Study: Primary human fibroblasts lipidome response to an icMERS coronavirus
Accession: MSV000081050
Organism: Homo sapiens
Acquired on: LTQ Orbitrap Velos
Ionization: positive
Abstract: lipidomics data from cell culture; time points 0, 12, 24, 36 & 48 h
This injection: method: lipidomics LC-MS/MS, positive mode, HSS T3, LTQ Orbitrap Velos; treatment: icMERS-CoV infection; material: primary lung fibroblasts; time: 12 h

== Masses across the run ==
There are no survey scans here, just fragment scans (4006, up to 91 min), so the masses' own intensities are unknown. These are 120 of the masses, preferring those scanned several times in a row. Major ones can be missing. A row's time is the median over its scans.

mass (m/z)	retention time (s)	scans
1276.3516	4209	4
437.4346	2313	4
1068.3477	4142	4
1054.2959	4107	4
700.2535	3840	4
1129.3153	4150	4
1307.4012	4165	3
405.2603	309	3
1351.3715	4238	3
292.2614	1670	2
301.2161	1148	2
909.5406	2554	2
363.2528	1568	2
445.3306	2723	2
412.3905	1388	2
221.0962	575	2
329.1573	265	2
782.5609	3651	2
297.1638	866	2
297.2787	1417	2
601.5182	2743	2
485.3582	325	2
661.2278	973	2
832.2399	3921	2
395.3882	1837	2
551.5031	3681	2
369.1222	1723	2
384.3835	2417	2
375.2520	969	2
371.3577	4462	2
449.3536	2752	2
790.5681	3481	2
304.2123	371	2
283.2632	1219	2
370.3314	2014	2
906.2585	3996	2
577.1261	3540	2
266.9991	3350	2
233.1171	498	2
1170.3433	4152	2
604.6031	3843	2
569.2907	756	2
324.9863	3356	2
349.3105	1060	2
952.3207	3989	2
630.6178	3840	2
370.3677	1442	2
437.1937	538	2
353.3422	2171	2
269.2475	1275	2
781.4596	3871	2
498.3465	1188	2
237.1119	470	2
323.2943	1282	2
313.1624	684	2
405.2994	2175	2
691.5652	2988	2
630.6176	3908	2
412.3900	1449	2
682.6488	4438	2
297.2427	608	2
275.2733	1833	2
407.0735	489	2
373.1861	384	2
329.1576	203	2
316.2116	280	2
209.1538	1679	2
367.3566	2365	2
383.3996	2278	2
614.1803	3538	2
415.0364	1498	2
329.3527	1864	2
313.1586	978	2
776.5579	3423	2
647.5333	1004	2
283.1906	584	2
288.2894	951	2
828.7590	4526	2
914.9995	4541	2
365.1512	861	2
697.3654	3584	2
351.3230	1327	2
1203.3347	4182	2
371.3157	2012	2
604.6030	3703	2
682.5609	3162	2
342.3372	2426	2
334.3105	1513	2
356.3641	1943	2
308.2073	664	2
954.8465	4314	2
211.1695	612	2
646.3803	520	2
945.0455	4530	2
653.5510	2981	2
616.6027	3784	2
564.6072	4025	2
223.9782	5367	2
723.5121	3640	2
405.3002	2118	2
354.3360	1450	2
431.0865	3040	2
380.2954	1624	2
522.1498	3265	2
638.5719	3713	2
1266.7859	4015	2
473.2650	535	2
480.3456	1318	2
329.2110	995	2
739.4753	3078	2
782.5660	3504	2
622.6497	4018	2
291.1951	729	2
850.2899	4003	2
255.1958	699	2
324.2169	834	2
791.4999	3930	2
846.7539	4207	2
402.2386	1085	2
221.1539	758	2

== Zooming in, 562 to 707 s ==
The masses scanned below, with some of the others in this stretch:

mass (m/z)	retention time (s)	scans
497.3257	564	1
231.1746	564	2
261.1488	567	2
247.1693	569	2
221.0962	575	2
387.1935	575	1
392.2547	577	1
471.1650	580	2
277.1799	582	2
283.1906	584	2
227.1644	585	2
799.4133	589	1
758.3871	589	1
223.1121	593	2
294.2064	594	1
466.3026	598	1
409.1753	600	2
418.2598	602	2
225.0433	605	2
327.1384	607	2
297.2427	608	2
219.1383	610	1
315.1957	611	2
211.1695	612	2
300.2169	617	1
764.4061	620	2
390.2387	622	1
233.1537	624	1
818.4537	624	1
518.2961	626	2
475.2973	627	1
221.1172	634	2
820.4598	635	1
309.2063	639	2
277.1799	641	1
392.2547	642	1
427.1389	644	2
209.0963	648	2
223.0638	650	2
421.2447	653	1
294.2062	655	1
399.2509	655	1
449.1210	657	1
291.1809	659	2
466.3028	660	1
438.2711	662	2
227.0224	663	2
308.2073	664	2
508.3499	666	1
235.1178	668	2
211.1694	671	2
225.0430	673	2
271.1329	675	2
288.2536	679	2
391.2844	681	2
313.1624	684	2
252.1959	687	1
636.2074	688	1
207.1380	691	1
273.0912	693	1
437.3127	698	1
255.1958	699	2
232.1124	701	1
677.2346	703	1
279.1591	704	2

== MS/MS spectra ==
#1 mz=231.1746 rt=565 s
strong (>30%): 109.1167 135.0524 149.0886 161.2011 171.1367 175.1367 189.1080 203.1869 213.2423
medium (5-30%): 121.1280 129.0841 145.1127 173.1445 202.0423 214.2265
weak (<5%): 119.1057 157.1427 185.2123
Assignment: Ion formula C16H23O+; adduct and structure open. A better scan would help confirm this. Much of the strong signal is not assigned to this ion.

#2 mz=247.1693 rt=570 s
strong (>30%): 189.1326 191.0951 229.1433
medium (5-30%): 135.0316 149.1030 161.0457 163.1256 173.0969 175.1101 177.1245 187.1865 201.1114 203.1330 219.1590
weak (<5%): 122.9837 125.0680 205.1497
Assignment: Ion formula C16H23O2+; adduct and structure open. A better scan would help confirm this. Much of the strong signal is not assigned to this ion.

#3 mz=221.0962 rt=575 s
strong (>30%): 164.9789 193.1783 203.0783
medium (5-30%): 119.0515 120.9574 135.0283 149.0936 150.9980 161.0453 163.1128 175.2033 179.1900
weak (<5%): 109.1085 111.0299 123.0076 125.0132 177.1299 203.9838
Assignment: Ion formula C16H13O+; adduct and structure open. A better scan would help confirm this. Much of the strong signal is not assigned to this ion.

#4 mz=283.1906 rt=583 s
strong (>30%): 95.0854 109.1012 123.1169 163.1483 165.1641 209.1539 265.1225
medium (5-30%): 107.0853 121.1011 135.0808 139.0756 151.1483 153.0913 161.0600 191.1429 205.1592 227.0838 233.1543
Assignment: Ion C16H27O4+, likely [M+H]+ of C16H26O4; structure open.
Peak formulas, by exact mass:
  95.0854 C7H11+
  107.0853 C8H11+
  109.1012 C8H13+
  121.1011 C9H13+
  123.1169 C9H15+
  135.0808 C9H11O+
  139.0756 C8H11O2+
  151.1483 C11H19+
  153.0913 C9H13O2+
  163.1483 C12H19+
  165.1641 C12H21+
  191.1429 C13H19O+ loss of C3H8O3
  205.1592 C14H21O+ loss of C2H6O3
  209.1539 C13H21O2+ loss of C3H6O2
  233.1543 C15H21O2+

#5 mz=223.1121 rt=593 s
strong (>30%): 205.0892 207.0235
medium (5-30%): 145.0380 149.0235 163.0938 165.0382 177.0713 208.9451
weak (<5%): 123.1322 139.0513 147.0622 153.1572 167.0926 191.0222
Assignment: Tentative composition C16H15O+. A better scan would help confirm this. Much of the strong signal is not assigned to this ion.

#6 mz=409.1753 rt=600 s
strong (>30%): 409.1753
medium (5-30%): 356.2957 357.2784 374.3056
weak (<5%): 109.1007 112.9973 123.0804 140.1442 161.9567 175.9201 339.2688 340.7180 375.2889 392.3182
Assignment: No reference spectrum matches. No formula scored well. Fragments with one fitting formula: 123.0804 C8H11O+, 109.1007 C8H13+.

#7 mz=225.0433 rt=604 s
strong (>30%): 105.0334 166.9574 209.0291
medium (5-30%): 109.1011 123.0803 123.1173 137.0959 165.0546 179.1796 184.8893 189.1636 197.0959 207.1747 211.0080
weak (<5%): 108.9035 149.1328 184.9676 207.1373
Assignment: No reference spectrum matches. No formula scored well.

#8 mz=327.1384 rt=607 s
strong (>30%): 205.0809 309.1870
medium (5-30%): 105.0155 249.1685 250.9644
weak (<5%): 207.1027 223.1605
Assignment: Tentative composition C23H19O2+. A better scan would help confirm this. Much of the strong signal is not assigned to this ion.

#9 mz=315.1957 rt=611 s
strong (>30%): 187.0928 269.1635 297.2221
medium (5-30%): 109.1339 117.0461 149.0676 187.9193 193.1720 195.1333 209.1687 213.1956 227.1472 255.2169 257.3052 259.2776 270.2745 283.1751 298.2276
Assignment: Ion formula C20H27O3+; adduct and structure open. A better scan would help confirm this. Much of the strong signal is not assigned to this ion.

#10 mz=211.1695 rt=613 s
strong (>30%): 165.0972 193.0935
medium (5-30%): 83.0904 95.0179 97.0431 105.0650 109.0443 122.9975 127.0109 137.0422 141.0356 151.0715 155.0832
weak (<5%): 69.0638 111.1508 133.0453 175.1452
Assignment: Ion formula C13H23O2+; adduct and structure open. A better scan would help confirm this. Much of the strong signal is not assigned to this ion.

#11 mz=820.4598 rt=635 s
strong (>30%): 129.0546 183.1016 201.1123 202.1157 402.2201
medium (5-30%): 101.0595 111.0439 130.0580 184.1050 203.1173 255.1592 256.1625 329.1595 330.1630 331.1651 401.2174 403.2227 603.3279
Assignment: Tentative composition C40H68NO16+. What was isolated is the M+2 isotope of that ion.

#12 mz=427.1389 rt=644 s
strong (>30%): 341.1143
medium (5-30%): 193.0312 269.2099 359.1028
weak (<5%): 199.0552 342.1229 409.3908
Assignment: Tentative composition C23H23O8+. A better scan would help confirm this.

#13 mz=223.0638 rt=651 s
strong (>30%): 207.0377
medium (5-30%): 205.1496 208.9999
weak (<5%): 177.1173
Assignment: Reads as siloxane background ion. A better scan would help confirm this.

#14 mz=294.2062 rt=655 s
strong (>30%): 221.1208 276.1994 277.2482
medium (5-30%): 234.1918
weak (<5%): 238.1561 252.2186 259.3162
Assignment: Tentative composition C17H28NO3+. Much of the strong signal is not assigned to this ion.

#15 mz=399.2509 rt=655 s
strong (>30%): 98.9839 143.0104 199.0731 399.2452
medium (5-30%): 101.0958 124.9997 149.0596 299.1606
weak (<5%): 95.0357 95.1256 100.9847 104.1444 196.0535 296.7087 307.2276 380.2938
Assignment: Likely Tri(butoxyethyl)phosphate, CCCCOCCOP(=O)(OCCOCCCC)OCCOCCCC (C18H39O7P, [M+H]+). Likely class: Organic phosphoric acids and derivatives.
Peak formulas, by exact mass:
  98.9839 H4O4P+
  101.0958 C6H13O+
  124.9997 C2H6O4P+
  143.0104 C2H8O5P+
  149.0596 C9H9O2+
  199.0731 C6H16O5P+
  299.1606 C12H28O6P+
Structure candidates for C18H39O7P [M+H]+, most likely first:
  88% Tri(butoxyethyl)phosphate, CCCCOCCOP(=O)(OCCOCCCC)OCCOCCCC
  12% something else

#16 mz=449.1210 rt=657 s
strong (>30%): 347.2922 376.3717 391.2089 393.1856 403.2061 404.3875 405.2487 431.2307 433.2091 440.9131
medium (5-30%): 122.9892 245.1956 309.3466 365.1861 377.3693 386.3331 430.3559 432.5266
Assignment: Tentative composition C23H22NaO8+. Another ion of the same compound would help confirm this. Much of the strong signal is not assigned to this ion.

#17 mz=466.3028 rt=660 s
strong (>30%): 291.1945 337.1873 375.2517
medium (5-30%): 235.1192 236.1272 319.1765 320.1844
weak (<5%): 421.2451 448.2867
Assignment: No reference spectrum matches. No formula scored well.

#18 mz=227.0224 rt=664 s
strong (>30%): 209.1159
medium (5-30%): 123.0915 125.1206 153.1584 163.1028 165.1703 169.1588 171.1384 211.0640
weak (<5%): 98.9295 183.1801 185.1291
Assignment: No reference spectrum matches. No formula scored well.

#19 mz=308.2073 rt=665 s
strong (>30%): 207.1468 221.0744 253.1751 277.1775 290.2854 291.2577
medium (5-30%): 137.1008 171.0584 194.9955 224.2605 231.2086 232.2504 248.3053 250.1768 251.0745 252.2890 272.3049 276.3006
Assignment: Tentative composition C14H30NO6+. Another ion of the same compound would help confirm this. Much of the strong signal is not assigned to this ion.

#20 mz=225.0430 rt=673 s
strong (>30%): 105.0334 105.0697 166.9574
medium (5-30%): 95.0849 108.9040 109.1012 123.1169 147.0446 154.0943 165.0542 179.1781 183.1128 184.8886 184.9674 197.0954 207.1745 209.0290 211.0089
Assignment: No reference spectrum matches. No formula scored well. Fragments with one fitting formula: 105.0697 C8H9+.

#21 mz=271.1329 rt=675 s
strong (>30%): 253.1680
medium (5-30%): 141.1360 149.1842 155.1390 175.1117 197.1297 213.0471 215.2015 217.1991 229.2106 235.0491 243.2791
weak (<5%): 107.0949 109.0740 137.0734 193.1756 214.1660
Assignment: Ion formula C17H19O3+; adduct and structure open. A better scan would help confirm this. Much of the strong signal is not assigned to this ion.

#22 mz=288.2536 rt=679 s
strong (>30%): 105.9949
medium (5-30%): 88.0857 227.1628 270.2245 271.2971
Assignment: Tentative composition C16H34NO3+. Much of the strong signal is not assigned to this ion.

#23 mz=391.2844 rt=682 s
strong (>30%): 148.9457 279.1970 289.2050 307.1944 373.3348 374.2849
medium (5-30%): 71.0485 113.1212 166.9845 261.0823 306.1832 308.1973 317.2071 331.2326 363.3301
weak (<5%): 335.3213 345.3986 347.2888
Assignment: Tentative composition C24H39O4+. Much of the strong signal is not assigned to this ion.

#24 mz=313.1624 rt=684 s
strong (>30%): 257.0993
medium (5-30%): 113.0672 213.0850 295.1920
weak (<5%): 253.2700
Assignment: Tentative composition C14H26NaO6+. A better scan would help confirm this.
Peak formulas, by exact mass:
  257.0993 C10H18NaO6+ loss of C4H8
Structure candidates for C14H26O6 [M+Na]+, most likely first:
  10% CC(C)(C)OC(=O)OCCCCOC(=O)OC(C)(C)C (in silico)
  90% something else

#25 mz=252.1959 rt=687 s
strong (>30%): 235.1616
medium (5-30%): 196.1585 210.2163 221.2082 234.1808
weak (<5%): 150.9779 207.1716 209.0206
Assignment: Tentative composition C15H26NO2+. Much of the strong signal is not assigned to this ion.

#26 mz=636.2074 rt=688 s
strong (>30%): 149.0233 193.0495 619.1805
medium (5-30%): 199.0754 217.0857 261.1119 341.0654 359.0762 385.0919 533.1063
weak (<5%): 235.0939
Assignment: Ion C33H34NO12+, likely [M+NH4]+ of C33H30O12; structure open.
Peak formulas, by exact mass:
  149.0233 C8H5O3+
  193.0495 C10H9O4+
  199.0754 C13H11O2+
  217.0857 C13H13O3+
  261.1119 C15H17O4+
  341.0654 C18H13O7+
  359.0762 C18H15O8+
  385.0919 C20H17O8+
  533.1063 C28H21O11+
  619.1805 C33H31O12+ loss of NH3

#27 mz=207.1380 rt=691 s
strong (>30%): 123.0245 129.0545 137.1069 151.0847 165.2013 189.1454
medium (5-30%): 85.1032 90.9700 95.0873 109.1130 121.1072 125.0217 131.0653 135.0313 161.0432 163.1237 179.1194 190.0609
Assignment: Ion formula C13H19O2+; adduct and structure open. A better scan would help confirm this. Much of the strong signal is not assigned to this ion.

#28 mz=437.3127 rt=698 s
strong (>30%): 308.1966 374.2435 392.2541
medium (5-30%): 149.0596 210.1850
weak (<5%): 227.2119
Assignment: Tentative composition C23H41N4O4+.
Peak formulas, by exact mass:
  149.0596 C9H9O2+
  210.1850 C13H24NO+
  308.1966 C16H26N3O3+
  374.2435 C21H32N3O3+
  392.2541 C21H34N3O4+ loss of C2H7N

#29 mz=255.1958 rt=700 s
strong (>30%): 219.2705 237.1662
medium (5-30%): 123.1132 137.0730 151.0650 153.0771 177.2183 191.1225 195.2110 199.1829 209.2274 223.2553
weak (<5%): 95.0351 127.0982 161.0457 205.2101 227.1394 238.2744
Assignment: Ion formula C15H27O3+; adduct and structure open. A better scan would help confirm this. Much of the strong signal is not assigned to this ion.

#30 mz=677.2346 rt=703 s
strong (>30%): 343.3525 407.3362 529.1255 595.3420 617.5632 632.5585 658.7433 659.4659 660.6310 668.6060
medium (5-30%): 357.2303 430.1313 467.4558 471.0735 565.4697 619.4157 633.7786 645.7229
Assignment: Tentative composition C35H37N2O12+. Another ion of the same compound would help confirm this. Much of the strong signal is not assigned to this ion.

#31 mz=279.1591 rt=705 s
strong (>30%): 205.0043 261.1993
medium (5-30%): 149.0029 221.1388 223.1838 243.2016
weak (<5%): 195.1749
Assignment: Ion formula C16H23O4+; adduct and structure open. A better scan would help confirm this. Much of the strong signal is not assigned to this ion.

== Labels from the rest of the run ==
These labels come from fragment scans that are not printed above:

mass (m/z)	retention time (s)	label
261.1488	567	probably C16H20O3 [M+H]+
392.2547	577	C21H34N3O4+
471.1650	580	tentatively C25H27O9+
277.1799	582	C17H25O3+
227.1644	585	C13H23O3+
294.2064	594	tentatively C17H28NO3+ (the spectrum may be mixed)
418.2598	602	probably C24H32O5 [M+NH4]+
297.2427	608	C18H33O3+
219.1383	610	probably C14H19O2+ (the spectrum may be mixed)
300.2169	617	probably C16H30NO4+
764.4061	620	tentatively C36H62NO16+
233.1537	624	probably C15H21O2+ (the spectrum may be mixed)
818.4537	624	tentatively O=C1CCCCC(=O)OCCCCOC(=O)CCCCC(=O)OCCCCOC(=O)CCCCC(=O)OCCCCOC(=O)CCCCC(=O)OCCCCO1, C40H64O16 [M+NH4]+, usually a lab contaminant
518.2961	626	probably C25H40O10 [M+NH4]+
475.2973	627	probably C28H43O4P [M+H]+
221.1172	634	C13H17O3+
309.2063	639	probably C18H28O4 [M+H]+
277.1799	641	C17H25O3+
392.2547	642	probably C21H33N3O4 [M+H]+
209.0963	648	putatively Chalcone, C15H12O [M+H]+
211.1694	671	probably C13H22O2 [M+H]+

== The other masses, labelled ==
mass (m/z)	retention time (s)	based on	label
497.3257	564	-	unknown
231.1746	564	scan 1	probably C16H23O+ (the spectrum may be mixed)
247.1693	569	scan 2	probably C16H23O2+ (the spectrum may be mixed)
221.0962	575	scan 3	probably C16H13O+ (the spectrum may be mixed)
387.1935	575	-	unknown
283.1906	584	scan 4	probably C16H26O4 [M+H]+
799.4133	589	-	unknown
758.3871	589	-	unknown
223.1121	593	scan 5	tentatively C16H15O+ (the spectrum may be mixed)
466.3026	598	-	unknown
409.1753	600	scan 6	unknown
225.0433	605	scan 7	unknown
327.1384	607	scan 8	tentatively C23H19O2+ (the spectrum may be mixed)
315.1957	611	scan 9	probably C20H27O3+ (the spectrum may be mixed)
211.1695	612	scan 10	probably C13H23O2+ (the spectrum may be mixed)
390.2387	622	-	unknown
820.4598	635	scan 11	perhaps an isotope peak of C40H68NO16+
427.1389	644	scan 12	tentatively C23H23O8+
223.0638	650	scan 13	probably a siloxane background ion
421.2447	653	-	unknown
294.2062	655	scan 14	tentatively C17H28NO3+ (the spectrum may be mixed)
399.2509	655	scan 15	likely Tri(butoxyethyl)phosphate, C18H39O7P [M+H]+, usually a lab contaminant
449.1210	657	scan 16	tentatively C23H22NaO8+ (the spectrum may be mixed)
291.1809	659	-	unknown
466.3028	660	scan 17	unknown
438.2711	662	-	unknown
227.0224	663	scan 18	unknown
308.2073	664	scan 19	tentatively C14H30NO6+ (the spectrum may be mixed)
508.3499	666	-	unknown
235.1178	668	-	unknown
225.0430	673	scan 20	unknown
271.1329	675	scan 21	probably C17H19O3+ (the spectrum may be mixed)
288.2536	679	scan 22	tentatively C16H34NO3+ (the spectrum may be mixed)
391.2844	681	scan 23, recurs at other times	tentatively C24H39O4+ (the spectrum may be mixed) (perhaps background, or a peak's tail)
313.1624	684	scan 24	tentatively C14H26NaO6+
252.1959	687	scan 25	tentatively C15H26NO2+ (the spectrum may be mixed)
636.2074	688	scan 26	probably C33H30O12 [M+NH4]+
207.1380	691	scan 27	probably C13H19O2+ (the spectrum may be mixed)
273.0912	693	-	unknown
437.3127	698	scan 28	tentatively C23H41N4O4+
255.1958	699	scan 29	probably C15H27O3+ (the spectrum may be mixed)
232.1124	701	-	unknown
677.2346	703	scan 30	tentatively C35H37N2O12+ (the spectrum may be mixed)
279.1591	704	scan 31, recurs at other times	probably C16H23O4+ (the spectrum may be mixed) (perhaps background, or a peak's tail)